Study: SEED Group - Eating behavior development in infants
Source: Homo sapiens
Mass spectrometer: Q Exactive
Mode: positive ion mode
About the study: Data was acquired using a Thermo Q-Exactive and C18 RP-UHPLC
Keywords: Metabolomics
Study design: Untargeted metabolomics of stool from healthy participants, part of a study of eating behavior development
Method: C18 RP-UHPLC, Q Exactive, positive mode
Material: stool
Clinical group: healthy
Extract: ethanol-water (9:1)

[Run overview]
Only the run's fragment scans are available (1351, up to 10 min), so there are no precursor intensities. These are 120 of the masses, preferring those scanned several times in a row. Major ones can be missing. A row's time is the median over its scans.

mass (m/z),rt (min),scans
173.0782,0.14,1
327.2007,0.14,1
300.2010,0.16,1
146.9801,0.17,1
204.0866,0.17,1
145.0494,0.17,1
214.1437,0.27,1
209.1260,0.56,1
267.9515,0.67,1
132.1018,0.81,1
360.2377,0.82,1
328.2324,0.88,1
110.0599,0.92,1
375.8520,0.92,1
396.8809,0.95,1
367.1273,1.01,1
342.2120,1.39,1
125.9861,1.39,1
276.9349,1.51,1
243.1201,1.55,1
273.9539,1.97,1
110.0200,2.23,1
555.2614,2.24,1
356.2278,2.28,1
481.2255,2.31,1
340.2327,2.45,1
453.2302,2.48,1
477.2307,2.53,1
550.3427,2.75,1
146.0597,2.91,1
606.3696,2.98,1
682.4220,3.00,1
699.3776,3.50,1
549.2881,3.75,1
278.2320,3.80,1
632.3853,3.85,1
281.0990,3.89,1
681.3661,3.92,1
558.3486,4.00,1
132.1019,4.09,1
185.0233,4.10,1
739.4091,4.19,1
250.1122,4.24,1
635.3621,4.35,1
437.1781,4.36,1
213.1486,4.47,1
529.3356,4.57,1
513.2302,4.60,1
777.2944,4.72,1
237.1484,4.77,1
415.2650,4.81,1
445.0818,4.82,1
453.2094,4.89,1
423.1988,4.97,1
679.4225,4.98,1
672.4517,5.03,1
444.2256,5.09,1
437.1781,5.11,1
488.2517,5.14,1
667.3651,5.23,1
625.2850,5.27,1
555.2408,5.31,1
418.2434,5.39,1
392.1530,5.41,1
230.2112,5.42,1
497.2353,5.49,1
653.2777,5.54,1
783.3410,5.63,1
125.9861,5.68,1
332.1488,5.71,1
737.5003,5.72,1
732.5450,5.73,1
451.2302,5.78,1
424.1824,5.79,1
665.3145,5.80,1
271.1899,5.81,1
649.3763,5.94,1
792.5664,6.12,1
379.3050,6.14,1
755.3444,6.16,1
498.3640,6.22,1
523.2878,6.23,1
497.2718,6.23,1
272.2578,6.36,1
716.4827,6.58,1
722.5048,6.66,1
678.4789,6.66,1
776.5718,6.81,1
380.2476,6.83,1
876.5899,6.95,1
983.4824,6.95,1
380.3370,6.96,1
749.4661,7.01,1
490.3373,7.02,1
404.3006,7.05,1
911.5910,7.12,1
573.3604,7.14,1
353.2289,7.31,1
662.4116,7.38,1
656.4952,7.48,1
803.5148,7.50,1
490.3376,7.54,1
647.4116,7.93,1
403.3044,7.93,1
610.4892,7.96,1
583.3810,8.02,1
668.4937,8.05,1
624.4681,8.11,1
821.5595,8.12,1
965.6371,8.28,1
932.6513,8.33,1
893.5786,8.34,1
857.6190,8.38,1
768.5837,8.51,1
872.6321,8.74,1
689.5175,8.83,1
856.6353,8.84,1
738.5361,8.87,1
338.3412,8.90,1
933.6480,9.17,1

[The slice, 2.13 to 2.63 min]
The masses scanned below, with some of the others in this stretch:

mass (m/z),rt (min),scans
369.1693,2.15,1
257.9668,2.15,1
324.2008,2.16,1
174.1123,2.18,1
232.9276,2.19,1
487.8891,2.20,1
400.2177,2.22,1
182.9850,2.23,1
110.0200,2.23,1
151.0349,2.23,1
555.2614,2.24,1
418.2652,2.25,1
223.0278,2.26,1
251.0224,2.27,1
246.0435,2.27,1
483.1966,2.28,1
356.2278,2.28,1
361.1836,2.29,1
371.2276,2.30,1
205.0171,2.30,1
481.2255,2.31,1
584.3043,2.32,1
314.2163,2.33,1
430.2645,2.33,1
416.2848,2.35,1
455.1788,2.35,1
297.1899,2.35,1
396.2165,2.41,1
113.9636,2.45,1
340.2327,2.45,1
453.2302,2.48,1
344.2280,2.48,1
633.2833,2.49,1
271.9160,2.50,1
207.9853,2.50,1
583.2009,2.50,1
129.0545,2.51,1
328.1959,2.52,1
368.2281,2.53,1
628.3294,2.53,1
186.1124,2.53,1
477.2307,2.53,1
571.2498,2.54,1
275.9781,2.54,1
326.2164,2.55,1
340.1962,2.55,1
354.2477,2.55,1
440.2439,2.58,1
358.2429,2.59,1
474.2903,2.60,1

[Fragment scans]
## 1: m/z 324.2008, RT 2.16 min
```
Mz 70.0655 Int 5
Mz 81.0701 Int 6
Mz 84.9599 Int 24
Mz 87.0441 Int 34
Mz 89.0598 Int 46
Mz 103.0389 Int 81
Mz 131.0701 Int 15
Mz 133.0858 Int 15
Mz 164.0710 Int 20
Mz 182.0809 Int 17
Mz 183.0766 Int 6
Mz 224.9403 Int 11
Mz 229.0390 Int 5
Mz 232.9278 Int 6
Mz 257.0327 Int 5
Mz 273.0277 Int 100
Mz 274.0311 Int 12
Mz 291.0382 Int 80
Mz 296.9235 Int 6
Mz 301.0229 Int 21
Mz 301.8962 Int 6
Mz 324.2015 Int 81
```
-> Tentative composition C14H30NO7+. This ion alone may not settle the call.

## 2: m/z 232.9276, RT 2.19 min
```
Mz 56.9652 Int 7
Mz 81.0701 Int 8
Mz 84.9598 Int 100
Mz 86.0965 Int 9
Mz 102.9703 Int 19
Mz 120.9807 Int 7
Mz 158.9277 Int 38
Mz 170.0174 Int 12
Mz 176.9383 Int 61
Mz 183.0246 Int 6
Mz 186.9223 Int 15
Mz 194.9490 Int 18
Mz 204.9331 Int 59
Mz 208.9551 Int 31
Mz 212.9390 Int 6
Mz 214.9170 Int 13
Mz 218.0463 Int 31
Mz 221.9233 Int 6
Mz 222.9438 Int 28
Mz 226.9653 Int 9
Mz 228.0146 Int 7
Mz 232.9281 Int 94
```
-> Likely inorganic or metal-containing ion.

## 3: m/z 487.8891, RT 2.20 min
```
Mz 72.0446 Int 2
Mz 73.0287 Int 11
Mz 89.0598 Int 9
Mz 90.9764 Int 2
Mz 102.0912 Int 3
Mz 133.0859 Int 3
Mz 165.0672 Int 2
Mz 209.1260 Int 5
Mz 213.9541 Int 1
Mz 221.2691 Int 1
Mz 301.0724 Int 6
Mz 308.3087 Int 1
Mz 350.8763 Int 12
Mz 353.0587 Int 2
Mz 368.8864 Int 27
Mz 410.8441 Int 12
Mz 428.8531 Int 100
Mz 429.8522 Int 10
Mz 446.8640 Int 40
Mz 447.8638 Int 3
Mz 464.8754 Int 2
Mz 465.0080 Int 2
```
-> Likely inorganic or metal-containing ion.

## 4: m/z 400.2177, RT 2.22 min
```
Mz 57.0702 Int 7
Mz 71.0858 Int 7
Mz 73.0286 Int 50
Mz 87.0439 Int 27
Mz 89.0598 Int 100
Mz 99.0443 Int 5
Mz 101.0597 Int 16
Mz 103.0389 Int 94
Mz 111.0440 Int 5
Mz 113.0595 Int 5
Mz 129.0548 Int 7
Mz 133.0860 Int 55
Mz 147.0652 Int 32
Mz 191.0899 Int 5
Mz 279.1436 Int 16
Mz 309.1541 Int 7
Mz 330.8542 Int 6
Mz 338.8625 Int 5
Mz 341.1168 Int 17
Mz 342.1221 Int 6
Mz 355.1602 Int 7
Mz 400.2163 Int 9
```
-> Ion C16H34NO10+, likely [M+NH4]+ of C16H30O10; structure open.
Peak assignments:
57.0702: C4H9+
71.0858: C5H11+
73.0286: C3H5O2+
87.0439: C4H7O2+
89.0598: C4H9O2+
99.0443: C5H7O2+
101.0597: C5H9O2+
103.0389: C4H7O3+
111.0440: C6H7O2+
113.0595: C6H9O2+
129.0548: C6H9O3+
147.0652: C6H11O4+
279.1436: C12H23O7+
309.1541: C13H25O8+ (C3H9NO2 lost)
355.1602: C14H27O10+ (C2H7N lost)
400.2163: C16H34NO10+ precursor

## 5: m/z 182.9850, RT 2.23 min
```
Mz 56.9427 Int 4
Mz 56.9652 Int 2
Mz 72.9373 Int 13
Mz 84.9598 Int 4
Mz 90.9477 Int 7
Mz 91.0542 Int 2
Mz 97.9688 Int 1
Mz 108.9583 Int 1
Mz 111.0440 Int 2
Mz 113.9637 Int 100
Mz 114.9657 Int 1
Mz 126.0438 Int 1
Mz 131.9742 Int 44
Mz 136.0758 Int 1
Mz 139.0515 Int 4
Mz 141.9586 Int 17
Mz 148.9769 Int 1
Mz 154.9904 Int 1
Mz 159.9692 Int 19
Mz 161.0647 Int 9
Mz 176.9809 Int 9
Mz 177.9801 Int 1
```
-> Likely inorganic or metal-containing ion.

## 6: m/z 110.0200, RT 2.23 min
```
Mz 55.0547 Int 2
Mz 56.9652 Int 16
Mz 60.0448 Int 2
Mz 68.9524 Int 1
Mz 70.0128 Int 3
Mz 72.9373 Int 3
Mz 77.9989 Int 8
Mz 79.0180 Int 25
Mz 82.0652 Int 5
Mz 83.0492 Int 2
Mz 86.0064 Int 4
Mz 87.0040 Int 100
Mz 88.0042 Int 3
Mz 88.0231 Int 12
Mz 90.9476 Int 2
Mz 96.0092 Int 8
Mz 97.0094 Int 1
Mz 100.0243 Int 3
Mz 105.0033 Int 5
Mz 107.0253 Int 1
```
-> Likely inorganic or metal-containing ion. This scan alone may not settle the call.

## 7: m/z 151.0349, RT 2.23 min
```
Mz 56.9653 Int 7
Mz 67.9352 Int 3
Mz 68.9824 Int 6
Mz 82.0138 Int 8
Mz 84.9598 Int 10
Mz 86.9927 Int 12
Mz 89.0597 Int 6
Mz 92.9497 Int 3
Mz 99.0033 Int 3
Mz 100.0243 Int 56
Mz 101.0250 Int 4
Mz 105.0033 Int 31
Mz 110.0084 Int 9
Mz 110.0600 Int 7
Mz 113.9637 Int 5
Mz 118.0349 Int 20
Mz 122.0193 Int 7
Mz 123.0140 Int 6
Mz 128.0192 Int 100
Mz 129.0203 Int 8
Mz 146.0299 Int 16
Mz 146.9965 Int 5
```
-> Probably not a sample metabolite as such: magnesium adduct ion, MgC5H7N2O2+. This scan alone may not settle the call.

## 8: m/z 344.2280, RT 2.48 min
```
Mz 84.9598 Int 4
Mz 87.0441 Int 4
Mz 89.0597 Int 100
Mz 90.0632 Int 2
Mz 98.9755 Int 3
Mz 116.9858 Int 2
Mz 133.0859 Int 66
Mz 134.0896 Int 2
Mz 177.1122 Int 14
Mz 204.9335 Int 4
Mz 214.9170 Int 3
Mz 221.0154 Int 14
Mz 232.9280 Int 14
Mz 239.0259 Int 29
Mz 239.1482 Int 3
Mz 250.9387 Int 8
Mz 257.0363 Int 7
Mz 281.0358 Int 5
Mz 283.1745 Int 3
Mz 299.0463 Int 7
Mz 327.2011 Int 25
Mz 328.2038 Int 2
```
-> [M+NH4]+ of C14H30O8, probably heptaethylene glycol, OCCOCCOCCOCCOCCOCCOCCO. This scan alone may not settle the call.
Peak assignments:
87.0441: C4H7O2+
89.0597: C4H9O2+ (piece *CCOCCO)
177.1122: C8H17O4+ (piece *CCOCCOCCOCCO)
327.2011: C14H31O8+ (NH3 lost)
Chance of each structure for C14H30O8 [M+NH4]+:
heptaethylene glycol, OCCOCCOCCOCCOCCOCCOCCO: 85%
something else: 15%

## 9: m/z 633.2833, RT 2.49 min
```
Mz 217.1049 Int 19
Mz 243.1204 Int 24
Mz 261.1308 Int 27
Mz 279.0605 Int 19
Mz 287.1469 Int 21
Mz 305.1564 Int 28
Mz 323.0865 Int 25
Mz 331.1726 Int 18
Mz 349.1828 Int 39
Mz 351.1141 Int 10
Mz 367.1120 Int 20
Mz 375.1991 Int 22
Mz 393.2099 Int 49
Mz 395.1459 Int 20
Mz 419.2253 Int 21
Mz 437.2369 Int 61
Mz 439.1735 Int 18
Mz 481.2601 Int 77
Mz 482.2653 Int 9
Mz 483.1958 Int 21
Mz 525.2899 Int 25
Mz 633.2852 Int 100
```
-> Tentative composition C27H42N6NaO10+. This ion alone may not settle the call.
Peak assignments:
351.1141: C11H19N4O9+
633.2852: C27H42N6NaO10+ precursor

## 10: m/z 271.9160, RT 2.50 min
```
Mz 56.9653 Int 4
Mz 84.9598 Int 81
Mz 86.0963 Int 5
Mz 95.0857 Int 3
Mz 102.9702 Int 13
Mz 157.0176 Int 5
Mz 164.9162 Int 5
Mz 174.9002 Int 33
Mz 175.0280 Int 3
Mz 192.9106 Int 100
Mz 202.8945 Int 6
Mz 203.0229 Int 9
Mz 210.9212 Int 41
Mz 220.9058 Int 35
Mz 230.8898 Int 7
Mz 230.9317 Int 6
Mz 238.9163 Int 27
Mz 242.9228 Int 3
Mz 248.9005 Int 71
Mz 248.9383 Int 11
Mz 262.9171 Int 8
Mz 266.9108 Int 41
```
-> Likely inorganic or metal-containing ion.

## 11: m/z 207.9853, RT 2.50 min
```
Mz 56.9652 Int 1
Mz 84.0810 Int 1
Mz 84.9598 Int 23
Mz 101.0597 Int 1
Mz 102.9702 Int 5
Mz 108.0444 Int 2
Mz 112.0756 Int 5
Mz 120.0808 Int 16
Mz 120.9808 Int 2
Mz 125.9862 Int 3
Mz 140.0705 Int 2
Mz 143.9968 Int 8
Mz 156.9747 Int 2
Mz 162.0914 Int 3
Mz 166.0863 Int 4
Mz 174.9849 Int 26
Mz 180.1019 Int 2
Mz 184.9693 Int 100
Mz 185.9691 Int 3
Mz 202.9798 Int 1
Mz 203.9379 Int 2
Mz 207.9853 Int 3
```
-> Likely inorganic or metal-containing ion.

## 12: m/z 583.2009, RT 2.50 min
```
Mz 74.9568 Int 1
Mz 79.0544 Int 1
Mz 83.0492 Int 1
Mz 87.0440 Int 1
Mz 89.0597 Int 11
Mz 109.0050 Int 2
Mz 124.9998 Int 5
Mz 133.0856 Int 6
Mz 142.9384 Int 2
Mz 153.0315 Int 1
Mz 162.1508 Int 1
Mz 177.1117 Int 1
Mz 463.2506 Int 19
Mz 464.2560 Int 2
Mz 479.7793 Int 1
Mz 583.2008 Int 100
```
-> Tentative composition C23H36KN4O11+. This ion alone may not settle the call.
Peak assignments:
79.0544: C6H7+
83.0492: C5H7O+
87.0440: C4H7O2+
89.0597: C4H9O2+
109.0050: C4H6KO+
124.9998: C4H6KO2+
142.9384: C2KO5+
153.0315: C6H10KO2+
177.1117: C8H17O4+
583.2008: C23H36KN4O11+ precursor

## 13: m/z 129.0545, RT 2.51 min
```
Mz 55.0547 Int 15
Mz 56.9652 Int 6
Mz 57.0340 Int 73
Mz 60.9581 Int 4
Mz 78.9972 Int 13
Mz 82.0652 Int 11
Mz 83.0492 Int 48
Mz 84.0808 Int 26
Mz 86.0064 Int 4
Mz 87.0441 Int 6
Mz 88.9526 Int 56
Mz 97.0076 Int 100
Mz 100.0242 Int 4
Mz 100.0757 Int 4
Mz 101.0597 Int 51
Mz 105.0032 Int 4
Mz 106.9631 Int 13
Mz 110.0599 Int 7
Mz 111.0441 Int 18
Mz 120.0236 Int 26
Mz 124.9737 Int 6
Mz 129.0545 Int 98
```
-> Losses from the precursor: H2O to 111.0441, CO to 101.0597, CH2O2 to 83.0492, C2H2O3 to 55.0547. By mass alone: 111.0441 C6H7O2+, 101.0597 C5H9O2+, 87.0441 C4H7O2+, 83.0492 C5H7O+, 57.0340 C3H5O+, 55.0547 C4H7+. Formula: undetermined. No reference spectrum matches.

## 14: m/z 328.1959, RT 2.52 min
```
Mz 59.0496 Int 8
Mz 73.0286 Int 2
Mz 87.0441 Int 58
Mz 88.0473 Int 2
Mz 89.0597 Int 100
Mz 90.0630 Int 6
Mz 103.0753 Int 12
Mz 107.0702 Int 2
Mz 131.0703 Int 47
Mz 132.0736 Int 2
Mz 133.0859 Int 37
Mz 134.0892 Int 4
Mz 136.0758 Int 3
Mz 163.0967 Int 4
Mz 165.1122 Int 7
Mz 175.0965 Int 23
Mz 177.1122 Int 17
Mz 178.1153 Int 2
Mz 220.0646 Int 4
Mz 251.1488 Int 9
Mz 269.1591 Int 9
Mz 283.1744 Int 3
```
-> [M+NH4]+ of C13H26O8; best candidate, uncertain: O=COCCOCCOCCOCCOCCOCCO. This scan alone may not settle the call.
Peak assignments:
59.0496: C3H7O+
87.0441: C4H7O2+
89.0597: C4H9O2+
103.0753: C5H11O2+
131.0703: C6H11O3+
165.1122: C7H17O4+
175.0965: C8H15O4+
177.1122: C8H17O4+
251.1488: C11H23O6+ (C2H7NO2 lost)
269.1591: C11H25O7+ (C2H5NO lost)
Chance of each structure for C13H26O8 [M+NH4]+:
O=COCCOCCOCCOCCOCCOCCO: 59%
something else: 41%

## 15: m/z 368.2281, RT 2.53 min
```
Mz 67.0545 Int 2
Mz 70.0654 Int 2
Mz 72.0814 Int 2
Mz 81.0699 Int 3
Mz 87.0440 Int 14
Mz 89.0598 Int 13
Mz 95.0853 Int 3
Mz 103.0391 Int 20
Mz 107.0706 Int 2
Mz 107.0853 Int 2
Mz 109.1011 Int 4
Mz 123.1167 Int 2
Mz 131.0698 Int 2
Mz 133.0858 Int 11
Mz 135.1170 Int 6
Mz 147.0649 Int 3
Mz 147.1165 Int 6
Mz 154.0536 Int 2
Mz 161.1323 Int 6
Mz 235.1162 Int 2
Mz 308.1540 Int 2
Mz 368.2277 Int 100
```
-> Tentative composition C17H30N5O4+. This scan alone may not settle the call.
Peak assignments:
67.0545: C5H7+
70.0654: C4H8N+
72.0814: C4H10N+
81.0699: C6H9+
87.0440: C4H7O2+
95.0853: C7H11+
103.0391: C4H7O3+
107.0706: C4H11O3+
107.0853: C8H11+
109.1011: C8H13+
123.1167: C9H15+
131.0698: C6H11O3+
135.1170: C10H15+
147.0649: C6H11O4+
147.1165: C11H15+
161.1323: C12H17+
368.2277: C17H30N5O4+ precursor
Chance of each structure for C17H29N5O4 [M+H]+:
CCC(C)C(NC(=O)C(N)Cc1cnc[nH]1)C(=O)NC(C(=O)O)C(C)C: 7%
CC(C)CC(N)C(=O)NC(Cc1cnc[nH]1)C(=O)NC(C(=O)O)C(C)C: 5%
something else: 88%

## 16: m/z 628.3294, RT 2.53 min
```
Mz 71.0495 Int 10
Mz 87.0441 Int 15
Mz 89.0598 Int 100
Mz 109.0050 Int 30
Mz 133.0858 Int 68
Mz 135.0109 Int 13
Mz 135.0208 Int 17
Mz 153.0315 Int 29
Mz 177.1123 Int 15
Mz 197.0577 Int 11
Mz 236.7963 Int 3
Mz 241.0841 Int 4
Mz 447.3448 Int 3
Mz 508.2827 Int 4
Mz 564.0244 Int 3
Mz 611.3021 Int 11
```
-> Ion C27H46N7O10+, likely [M+H]+ of C27H45N7O10; structure open. Likely class: Carboxylic acids and derivatives. This scan alone may not settle the call.
Peak assignments:
71.0495: C4H7O+
87.0441: C4H7O2+
89.0598: C4H9O2+
177.1123: C8H17O4+
197.0577: C9H5N6+
241.0841: C11H9N6O+
611.3021: C27H43N6O10+ (NH3 lost)

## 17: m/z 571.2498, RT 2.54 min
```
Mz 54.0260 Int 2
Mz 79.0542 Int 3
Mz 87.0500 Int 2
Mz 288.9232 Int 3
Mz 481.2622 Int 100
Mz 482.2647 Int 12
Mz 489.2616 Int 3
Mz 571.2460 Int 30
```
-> Tentative formulas, best first: C24H44O13P+, score 0.11. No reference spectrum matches.

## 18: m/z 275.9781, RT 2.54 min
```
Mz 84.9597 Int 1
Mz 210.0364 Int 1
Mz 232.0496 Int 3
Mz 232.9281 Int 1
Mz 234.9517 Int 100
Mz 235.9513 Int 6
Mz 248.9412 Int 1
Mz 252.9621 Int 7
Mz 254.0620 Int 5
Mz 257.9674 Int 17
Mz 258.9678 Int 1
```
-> Likely inorganic or metal-containing ion.

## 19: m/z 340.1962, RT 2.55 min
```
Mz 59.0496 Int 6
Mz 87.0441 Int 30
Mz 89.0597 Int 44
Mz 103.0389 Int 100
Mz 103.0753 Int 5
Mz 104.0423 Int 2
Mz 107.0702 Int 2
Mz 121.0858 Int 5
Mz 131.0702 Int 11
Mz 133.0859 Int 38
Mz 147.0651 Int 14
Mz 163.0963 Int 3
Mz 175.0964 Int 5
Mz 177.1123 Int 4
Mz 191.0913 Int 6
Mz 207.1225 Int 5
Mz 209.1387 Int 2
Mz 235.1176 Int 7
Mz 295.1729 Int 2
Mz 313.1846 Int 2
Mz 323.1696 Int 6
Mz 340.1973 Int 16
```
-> [M+NH4]+ of C14H26O8; best candidate, uncertain: 1,4,7,10,13,16,19-heptaoxacyclohenicosan-2-one, O=C1COCCOCCOCCOCCOCCOCCO1.
Peak assignments:
59.0496: C3H7O+
87.0441: C4H7O2+
89.0597: C4H9O2+
103.0389: C4H7O3+
103.0753: C5H11O2+
121.0858: C5H13O3+
131.0702: C6H11O3+
147.0651: C6H11O4+
175.0964: C8H15O4+
191.0913: C8H15O5+
207.1225: C9H19O5+
235.1176: C10H19O6+
323.1696: C14H27O8+ (NH3 lost)
340.1973: C14H30NO8+ precursor
Chance of each structure for C14H26O8 [M+NH4]+:
1,4,7,10,13,16,19-heptaoxacyclohenicosan-2-one, O=C1COCCOCCOCCOCCOCCOCCO1: 64%
something else: 36%

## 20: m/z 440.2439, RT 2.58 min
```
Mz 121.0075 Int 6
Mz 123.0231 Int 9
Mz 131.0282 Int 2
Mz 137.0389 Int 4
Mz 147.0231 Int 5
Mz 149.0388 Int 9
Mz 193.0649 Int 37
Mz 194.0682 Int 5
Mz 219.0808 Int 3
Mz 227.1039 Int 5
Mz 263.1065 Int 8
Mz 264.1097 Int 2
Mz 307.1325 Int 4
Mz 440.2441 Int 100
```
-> Tentative composition C17H39NNaO10+. This ion alone may not settle the call.

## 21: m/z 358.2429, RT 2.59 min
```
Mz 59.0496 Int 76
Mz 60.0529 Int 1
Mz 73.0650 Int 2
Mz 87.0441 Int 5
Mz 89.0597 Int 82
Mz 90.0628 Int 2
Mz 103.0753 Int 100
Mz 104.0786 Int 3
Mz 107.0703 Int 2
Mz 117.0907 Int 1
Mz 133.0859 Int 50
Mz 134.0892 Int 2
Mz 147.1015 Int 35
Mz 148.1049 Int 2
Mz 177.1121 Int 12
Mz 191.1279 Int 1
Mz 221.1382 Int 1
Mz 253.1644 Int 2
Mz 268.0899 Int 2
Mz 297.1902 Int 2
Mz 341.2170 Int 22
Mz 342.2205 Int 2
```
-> [M+NH4]+ of C15H32O8, probably COCCOCCOCCOCCOCCOCCOCCO. Likely class: Organooxygen compounds.
Peak assignments:
59.0496: C3H7O+
87.0441: C4H7O2+
89.0597: C4H9O2+
103.0753: C5H11O2+ (piece *CCOCCOC)
147.1015: C7H15O3+ (piece *CCOCCOCCOC)
177.1121: C8H17O4+
341.2170: C15H33O8+ (NH3 lost)
Chance of each structure for C15H32O8 [M+NH4]+:
COCCOCCOCCOCCOCCOCCOCCO: 75%
something else: 25%

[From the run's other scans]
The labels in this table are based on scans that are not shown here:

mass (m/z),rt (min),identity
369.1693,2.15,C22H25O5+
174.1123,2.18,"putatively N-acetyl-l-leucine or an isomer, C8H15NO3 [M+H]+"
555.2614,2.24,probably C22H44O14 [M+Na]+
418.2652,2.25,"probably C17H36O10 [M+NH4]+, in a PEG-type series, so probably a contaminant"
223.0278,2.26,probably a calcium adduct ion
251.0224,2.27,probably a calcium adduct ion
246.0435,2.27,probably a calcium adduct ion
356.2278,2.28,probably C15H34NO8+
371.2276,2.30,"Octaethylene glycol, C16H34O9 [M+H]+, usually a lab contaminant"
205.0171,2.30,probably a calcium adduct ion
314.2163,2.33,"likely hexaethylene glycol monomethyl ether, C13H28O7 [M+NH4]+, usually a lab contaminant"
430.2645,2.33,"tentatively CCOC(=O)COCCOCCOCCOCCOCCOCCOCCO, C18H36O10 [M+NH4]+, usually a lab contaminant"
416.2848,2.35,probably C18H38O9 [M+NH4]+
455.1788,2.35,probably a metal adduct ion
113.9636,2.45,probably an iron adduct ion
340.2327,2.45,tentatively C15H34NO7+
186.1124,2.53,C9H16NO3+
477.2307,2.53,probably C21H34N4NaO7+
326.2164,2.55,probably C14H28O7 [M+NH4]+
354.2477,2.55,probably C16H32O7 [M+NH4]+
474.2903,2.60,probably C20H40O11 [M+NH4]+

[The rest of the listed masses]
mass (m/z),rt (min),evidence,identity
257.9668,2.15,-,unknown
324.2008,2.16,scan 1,tentatively C14H30NO7+
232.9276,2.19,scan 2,probably an inorganic or metal-containing ion
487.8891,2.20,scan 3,probably an inorganic or metal-containing ion
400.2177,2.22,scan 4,probably C16H30O10 [M+NH4]+
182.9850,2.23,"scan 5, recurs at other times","probably an inorganic or metal-containing ion (perhaps background, or a peak's tail)"
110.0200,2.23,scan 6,probably an inorganic or metal-containing ion
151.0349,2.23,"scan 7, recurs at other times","probably a magnesium adduct ion (perhaps background, or a peak's tail)"
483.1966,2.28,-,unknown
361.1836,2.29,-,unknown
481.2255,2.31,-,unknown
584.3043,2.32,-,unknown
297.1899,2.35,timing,"probably [M+H]+ of the molecule that gives 314.2163 (likely hexaethylene glycol monomethyl ether), usually a lab contaminant"
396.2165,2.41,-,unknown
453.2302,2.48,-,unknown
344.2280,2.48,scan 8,"likely heptaethylene glycol, C14H30O8 [M+NH4]+, usually a lab contaminant"
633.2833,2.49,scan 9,tentatively C27H42N6NaO10+
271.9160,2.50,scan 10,probably an inorganic or metal-containing ion
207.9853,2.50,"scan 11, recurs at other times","probably an inorganic or metal-containing ion (perhaps background, or a peak's tail)"
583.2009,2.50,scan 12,tentatively C23H36KN4O11+
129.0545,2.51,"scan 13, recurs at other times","unknown (perhaps background, or a peak's tail)"
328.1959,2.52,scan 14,"tentatively O=COCCOCCOCCOCCOCCOCCO, C13H26O8 [M+NH4]+, usually a lab contaminant"
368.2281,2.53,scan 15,tentatively C17H30N5O4+
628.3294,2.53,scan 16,probably C27H45N7O10 [M+H]+
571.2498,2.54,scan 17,unknown
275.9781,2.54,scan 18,probably an inorganic or metal-containing ion
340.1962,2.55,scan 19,"tentatively 1,4,7,10,13,16,19-heptaoxacyclohenicosan-2-one, C14H26O8 [M+NH4]+, usually a lab contaminant"
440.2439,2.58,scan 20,tentatively C17H39NNaO10+
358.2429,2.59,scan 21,"likely COCCOCCOCCOCCOCCOCCOCCO, C15H32O8 [M+NH4]+, usually a lab contaminant"

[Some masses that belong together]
- At 2.33 min, 2 masses probably come from one molecule, likely hexaethylene glycol monomethyl ether (C13H28O7), usually a lab contaminant: 314.2163 [M+NH4]+ and 297.1899 [M+H]+.